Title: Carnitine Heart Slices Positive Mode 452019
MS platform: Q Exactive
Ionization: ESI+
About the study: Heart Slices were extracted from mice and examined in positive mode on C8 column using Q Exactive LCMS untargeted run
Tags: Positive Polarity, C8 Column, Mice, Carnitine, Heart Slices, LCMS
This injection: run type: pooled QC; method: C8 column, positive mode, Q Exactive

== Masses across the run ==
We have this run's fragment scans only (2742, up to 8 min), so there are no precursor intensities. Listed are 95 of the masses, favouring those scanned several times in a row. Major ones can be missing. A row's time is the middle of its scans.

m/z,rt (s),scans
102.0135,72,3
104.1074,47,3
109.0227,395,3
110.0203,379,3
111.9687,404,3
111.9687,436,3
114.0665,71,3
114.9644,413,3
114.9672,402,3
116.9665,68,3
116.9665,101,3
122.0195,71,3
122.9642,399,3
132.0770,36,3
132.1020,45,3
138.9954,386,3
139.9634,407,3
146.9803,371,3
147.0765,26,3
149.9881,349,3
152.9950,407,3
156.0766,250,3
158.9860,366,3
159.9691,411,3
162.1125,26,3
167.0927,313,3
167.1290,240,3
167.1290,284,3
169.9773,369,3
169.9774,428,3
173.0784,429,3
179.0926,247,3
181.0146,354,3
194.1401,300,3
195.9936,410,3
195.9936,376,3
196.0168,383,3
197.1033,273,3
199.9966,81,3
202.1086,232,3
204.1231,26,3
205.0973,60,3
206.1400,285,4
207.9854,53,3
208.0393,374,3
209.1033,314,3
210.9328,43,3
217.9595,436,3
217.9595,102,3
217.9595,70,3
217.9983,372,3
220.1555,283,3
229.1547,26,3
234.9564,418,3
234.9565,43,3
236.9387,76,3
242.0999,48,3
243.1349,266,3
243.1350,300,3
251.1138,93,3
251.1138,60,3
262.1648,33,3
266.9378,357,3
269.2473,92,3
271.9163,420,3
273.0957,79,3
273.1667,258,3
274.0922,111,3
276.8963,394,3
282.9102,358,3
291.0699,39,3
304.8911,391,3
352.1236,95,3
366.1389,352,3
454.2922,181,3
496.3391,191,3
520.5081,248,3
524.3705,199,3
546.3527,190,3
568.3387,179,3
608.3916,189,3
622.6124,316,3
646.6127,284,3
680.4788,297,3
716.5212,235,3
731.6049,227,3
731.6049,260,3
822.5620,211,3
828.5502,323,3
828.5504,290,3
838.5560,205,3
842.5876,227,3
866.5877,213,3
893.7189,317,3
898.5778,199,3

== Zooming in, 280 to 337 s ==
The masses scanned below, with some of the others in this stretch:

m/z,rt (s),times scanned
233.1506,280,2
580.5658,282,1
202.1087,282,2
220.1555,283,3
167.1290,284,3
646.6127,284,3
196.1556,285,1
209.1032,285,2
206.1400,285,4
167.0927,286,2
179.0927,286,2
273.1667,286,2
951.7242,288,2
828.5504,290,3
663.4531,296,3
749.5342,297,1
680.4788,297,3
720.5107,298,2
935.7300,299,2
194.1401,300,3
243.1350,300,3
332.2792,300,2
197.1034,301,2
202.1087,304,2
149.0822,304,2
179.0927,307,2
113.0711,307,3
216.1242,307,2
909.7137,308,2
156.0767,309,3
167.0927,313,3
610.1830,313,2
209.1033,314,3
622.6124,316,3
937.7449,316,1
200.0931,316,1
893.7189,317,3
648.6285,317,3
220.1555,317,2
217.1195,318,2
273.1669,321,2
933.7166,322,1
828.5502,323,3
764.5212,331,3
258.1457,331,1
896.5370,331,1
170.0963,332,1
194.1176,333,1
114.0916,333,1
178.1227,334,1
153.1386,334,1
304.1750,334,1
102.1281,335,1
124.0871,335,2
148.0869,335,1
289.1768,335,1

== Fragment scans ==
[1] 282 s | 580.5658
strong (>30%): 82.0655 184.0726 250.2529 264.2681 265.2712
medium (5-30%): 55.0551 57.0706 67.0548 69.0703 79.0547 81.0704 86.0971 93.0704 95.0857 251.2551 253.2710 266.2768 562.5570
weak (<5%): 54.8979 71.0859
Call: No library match. Formula: undetermined. Fragments with one fitting formula: 95.0857 C7H11+, 93.0704 C7H9+, 86.0971 C5H12N+, 82.0655 C5H8N+, 81.0704 C6H9+, 79.0547 C6H7+, 69.0703 C5H9+, 67.0548 C5H7+, 57.0706 C4H9+, 55.0551 C4H7+.

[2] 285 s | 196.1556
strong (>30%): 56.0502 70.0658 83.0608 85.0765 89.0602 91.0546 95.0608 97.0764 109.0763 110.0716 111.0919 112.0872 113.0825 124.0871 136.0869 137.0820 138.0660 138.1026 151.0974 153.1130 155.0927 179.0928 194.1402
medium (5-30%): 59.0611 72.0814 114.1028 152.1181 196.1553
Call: Best ion formula, uncertain: C9H18N5+. Confidence 0.88.
Assigned peaks:
196.1553 C9H18N5+ precursor
153.1130 C7H13N4+ loss of C2H5N
152.1181 C8H14N3+ loss of CH4N2
151.0974 C7H11N4+ loss of C2H7N
138.1026 C7H12N3+ loss of C2H6N2
137.0820 C6H9N4+ loss of C3H9N
136.0869 C7H10N3+ loss of C2H8N2
124.0871 C6H10N3+ loss of C3H8N2
114.1028 C5H12N3+ loss of C4H6N2
113.0825 C4H9N4+ loss of C5H9N
112.0872 C5H10N3+ loss of C4H8N2
111.0919 C6H11N2+ loss of C3H7N3
110.0716 C5H8N3+ loss of C4H10N2
109.0763 C6H9N2+ loss of C3H9N3
97.0764 C5H9N2+ loss of C4H9N3
95.0608 C5H7N2+
85.0765 C4H9N2+
83.0608 C4H7N2+
72.0814 C4H10N+
70.0658 C4H8N+
59.0611 C2H7N2+
56.0502 C3H6N+

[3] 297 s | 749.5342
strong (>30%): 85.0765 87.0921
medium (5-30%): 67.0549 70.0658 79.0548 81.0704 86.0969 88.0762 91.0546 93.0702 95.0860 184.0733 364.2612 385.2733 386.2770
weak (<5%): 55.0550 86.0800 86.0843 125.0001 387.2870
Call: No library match. Formula: undetermined. Fragments with one fitting formula: 95.0860 C7H11+, 93.0702 C7H9+, 91.0546 C7H7+, 88.0762 C4H10NO+, 87.0921 C4H11N2+, 86.0969 C5H12N+, 85.0765 C4H9N2+, 81.0704 C6H9+, 79.0548 C6H7+, 70.0658 C4H8N+, 67.0549 C5H7+.

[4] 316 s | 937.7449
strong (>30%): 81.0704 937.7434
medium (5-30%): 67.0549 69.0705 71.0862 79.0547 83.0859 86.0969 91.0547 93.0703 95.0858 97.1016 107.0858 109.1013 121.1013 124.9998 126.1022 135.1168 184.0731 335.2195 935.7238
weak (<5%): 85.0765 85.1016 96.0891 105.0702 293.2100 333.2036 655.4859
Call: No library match. Formula: undetermined. Fragments with one fitting formula: 135.1168 C10H15+, 121.1013 C9H13+, 109.1013 C8H13+, 107.0858 C8H11+, 105.0702 C8H9+, 97.1016 C7H13+, 95.0858 C7H11+, 93.0703 C7H9+, 91.0547 C7H7+, 86.0969 C5H12N+, 85.1016 C6H13+, 85.0765 C4H9N2+, 83.0859 C6H11+, 81.0704 C6H9+, 79.0547 C6H7+, 71.0862 C5H11+, 69.0705 C5H9+, 67.0549 C5H7+.

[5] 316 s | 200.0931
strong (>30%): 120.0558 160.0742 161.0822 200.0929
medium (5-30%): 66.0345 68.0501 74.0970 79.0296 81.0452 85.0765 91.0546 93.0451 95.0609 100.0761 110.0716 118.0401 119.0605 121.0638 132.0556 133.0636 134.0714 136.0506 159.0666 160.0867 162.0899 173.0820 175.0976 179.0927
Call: Best ion formula, uncertain: C10H10N5+. This ion alone may not settle the call. Confidence 0.56.
Assigned peaks:
200.0929 C10H10N5+ precursor
173.0820 C9H9N4+ loss of HCN
161.0822 C8H9N4+ loss of C2HN
160.0867 C9H10N3+ loss of CN2
160.0742 C8H8N4+•
159.0666 C8H7N4+ loss of C2H3N
134.0714 C7H8N3+ loss of C3H2N2
133.0636 C7H7N3+•
132.0556 C7H6N3+ loss of C3H4N2
120.0558 C6H6N3+ loss of C4H4N2
119.0605 C7H7N2+ loss of C3H3N3
118.0401 C6H4N3+ loss of C4H6N2
95.0609 C5H7N2+
93.0451 C5H5N2+
91.0546 C7H7+
81.0452 C4H5N2+
79.0296 C4H3N2+
68.0501 C4H6N+
66.0345 C4H4N+

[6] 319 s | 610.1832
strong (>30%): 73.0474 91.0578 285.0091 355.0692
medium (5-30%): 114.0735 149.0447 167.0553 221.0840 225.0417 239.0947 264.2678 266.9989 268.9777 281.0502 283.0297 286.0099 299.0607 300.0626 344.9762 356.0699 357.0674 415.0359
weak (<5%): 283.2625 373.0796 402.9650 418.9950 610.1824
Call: Likely siloxane background ion. Confidence 0.95.

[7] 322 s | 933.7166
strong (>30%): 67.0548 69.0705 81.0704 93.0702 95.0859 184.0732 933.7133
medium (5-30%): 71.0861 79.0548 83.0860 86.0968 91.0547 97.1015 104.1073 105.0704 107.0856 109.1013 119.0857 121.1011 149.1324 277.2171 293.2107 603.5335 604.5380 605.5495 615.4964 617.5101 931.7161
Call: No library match. Formula: undetermined. Fragments with one fitting formula: 149.1324 C11H17+, 121.1011 C9H13+, 119.0857 C9H11+, 109.1013 C8H13+, 107.0856 C8H11+, 105.0704 C8H9+, 104.1073 C5H14NO+, 97.1015 C7H13+, 95.0859 C7H11+, 93.0702 C7H9+, 91.0547 C7H7+, 86.0968 C5H12N+, 83.0860 C6H11+, 81.0704 C6H9+, 79.0548 C6H7+, 71.0861 C5H11+, 69.0705 C5H9+, 67.0548 C5H7+.

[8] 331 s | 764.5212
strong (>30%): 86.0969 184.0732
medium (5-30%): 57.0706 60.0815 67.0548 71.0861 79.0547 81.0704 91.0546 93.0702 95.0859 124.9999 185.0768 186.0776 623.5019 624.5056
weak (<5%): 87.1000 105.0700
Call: Best ion formula, uncertain: C43H75NO8P+. Confidence 0.76. Class: Glycerophospholipids.
Assigned peaks:
184.0732 C5H15NO4P+
124.9999 C2H6O4P+
105.0700 C8H9+
95.0859 C7H11+
93.0702 C7H9+
91.0546 C7H7+
86.0969 C5H12N+
81.0704 C6H9+
79.0547 C6H7+
71.0861 C5H11+
67.0548 C5H7+
60.0815 C3H10N+
57.0706 C4H9+

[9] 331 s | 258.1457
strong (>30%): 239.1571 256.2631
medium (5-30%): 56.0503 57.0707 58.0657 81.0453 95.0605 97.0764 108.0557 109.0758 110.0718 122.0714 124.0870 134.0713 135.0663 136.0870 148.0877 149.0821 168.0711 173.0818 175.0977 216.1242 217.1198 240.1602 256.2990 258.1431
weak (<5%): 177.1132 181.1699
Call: Best ion formula, uncertain: C12H16N7+. This ion alone may not settle the call.

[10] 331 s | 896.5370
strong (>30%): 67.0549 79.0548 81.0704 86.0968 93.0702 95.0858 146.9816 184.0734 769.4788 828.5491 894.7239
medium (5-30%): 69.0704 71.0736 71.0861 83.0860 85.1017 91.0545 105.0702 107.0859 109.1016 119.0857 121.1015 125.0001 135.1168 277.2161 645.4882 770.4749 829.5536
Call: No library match. Formula: undetermined. Fragments with one fitting formula: 135.1168 C10H15+, 121.1015 C9H13+, 119.0857 C9H11+, 109.1016 C8H13+, 107.0859 C8H11+, 105.0702 C8H9+, 95.0858 C7H11+, 93.0702 C7H9+, 91.0545 C7H7+, 86.0968 C5H12N+, 85.1017 C6H13+, 83.0860 C6H11+, 81.0704 C6H9+, 79.0548 C6H7+, 71.0861 C5H11+, 69.0704 C5H9+, 67.0549 C5H7+.

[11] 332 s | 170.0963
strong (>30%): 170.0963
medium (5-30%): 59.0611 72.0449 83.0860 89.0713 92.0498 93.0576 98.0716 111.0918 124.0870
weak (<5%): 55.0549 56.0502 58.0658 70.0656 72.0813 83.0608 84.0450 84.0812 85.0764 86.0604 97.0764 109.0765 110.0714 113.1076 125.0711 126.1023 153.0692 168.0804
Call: The ion is C12H12N+.

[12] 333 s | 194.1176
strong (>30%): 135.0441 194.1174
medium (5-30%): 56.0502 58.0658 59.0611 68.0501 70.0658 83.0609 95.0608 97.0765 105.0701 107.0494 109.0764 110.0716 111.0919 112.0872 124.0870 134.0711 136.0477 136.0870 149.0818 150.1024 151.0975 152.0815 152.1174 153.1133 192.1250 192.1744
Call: C11H16NO2+; most likely C11H15NO2 as [M+H]+. No structure assigned.

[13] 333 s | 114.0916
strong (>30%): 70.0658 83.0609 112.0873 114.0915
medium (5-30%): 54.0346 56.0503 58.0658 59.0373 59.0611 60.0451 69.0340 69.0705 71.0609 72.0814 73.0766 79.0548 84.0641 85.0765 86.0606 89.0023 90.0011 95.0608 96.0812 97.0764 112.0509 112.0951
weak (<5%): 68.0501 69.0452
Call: C6H12NO+; most likely C6H11NO as [M+H]+. No structure assigned. Some main peaks are unassigned, so the spectrum may be mixed.

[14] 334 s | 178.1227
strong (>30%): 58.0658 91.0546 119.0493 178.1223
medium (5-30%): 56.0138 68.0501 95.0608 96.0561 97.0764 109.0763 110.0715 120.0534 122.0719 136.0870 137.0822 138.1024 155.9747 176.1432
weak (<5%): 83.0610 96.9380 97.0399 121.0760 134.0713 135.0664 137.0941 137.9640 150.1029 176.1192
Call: C11H16NO+; most likely C11H16NO as [M]+. No structure assigned. Confidence 0.80.
Structure candidates for C11H16NO [M]+, most likely first:
trimethyl(phenacyl)azanium, C[N+](C)(C)CC(=O)c1ccccc1 (32%)
(3-formylphenyl)methyl-trimethylazanium, C[N+](C)(C)Cc1cccc(C=O)c1 (4%)
(2-formylphenyl)methyl-trimethylazanium, C[N+](C)(C)Cc1ccccc1C=O (3%)
not listed (61%)
Assigned peaks:
178.1223 C11H16NO+ precursor
119.0493 C8H7O+ loss of C3H9N
91.0546 C7H7+ loss of C4H9NO
68.0501 C4H6N+
58.0658 C3H8N+
56.0138 C2H2NO+

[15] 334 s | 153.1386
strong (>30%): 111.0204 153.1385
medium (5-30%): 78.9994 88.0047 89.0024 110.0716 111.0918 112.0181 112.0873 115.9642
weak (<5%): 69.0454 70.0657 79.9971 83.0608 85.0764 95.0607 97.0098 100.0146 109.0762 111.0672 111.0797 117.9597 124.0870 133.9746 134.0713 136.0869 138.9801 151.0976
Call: The ion is C9H17N2+. A better scan would help confirm this.

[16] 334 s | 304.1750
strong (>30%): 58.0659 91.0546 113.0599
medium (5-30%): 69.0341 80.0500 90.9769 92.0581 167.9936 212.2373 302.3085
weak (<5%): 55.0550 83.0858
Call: Best ion formula, uncertain: C14H26NO6+. A better scan would help confirm this. Confidence 0.90.
Assigned peaks:
113.0599 C6H9O2+
91.0546 C7H7+
83.0858 C6H11+
80.0500 C5H6N+
69.0341 C4H5O+
58.0659 C3H8N+
55.0550 C4H7+

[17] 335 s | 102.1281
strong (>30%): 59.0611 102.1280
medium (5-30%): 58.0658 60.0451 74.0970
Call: The ion is C6H16N+. Some main peaks are unassigned, so the spectrum may be mixed.

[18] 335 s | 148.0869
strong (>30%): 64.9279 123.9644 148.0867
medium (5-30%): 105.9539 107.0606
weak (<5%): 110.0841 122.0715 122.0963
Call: Best ion formula, uncertain: C8H10N3+. Some main peaks are unassigned, so the spectrum may be mixed.

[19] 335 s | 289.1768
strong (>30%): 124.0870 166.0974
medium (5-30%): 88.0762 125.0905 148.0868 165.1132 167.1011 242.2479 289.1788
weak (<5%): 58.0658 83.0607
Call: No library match. Candidate ion formulas, none certain: C14H21N6O+, score 0.29. Fragments with one fitting formula: 166.0974 C8H12N3O+, 148.0868 C8H10N3+, 124.0870 C6H10N3+, 88.0762 C4H10NO+.

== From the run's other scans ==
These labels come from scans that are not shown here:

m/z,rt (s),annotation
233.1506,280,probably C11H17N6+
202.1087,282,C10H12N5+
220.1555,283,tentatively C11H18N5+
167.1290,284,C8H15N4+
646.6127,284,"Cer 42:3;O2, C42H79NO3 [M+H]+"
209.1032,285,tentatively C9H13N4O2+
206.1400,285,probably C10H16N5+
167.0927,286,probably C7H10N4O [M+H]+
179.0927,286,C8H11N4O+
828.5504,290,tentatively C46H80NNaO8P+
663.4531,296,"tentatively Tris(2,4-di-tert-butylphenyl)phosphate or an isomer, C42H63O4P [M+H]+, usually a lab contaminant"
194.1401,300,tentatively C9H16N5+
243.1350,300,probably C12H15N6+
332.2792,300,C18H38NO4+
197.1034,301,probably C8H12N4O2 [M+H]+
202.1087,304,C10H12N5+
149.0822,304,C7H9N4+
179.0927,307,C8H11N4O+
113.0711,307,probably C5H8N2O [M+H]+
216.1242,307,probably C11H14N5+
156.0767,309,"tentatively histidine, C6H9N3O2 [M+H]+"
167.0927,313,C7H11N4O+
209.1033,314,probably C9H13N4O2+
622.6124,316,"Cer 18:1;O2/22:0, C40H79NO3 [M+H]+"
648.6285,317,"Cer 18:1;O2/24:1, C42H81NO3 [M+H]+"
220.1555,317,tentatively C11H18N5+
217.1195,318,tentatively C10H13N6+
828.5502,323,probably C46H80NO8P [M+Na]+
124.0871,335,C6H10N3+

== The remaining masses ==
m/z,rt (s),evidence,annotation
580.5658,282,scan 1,no label
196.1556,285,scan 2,tentatively C9H18N5+
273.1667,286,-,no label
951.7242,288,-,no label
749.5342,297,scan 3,no label
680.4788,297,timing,"probably [M+NH4]+ of the molecule that gives 663.4531 (tentatively Tris(2,4-di-tert-butylphenyl)phosphate or an isomer), usually a lab contaminant"
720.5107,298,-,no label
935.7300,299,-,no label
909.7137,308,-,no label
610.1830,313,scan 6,probably a siloxane background ion
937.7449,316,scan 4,no label
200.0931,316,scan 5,tentatively C10H10N5+
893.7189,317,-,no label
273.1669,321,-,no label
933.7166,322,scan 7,no label
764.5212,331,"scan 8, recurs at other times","tentatively C43H75NO8P+ (perhaps background, or a peak's tail)"
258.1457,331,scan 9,tentatively C12H16N7+
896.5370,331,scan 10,no label
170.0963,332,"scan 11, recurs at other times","probably C12H12N+ (perhaps background, or a peak's tail)"
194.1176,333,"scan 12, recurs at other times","probably C11H15NO2 [M+H]+ (perhaps background, or a peak's tail)"
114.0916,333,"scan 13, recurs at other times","probably C6H11NO [M+H]+ (the spectrum may be mixed) (perhaps background, or a peak's tail)"
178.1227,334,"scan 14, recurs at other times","probably C11H16NO [M]+ (perhaps background, or a peak's tail)"
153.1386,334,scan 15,probably C9H17N2+
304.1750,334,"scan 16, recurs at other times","tentatively C14H26NO6+ (perhaps background, or a peak's tail)"
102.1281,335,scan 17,probably C6H16N+ (the spectrum may be mixed)
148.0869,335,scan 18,tentatively C8H10N3+ (the spectrum may be mixed)
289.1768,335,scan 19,no label

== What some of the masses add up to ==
- At 296 s, 2 masses probably come from one molecule, tentatively Tris(2,4-di-tert-butylphenyl)phosphate or an isomer (C42H63O4P), usually a lab contaminant: 663.4531 [M+H]+ and 680.4788 [M+NH4]+.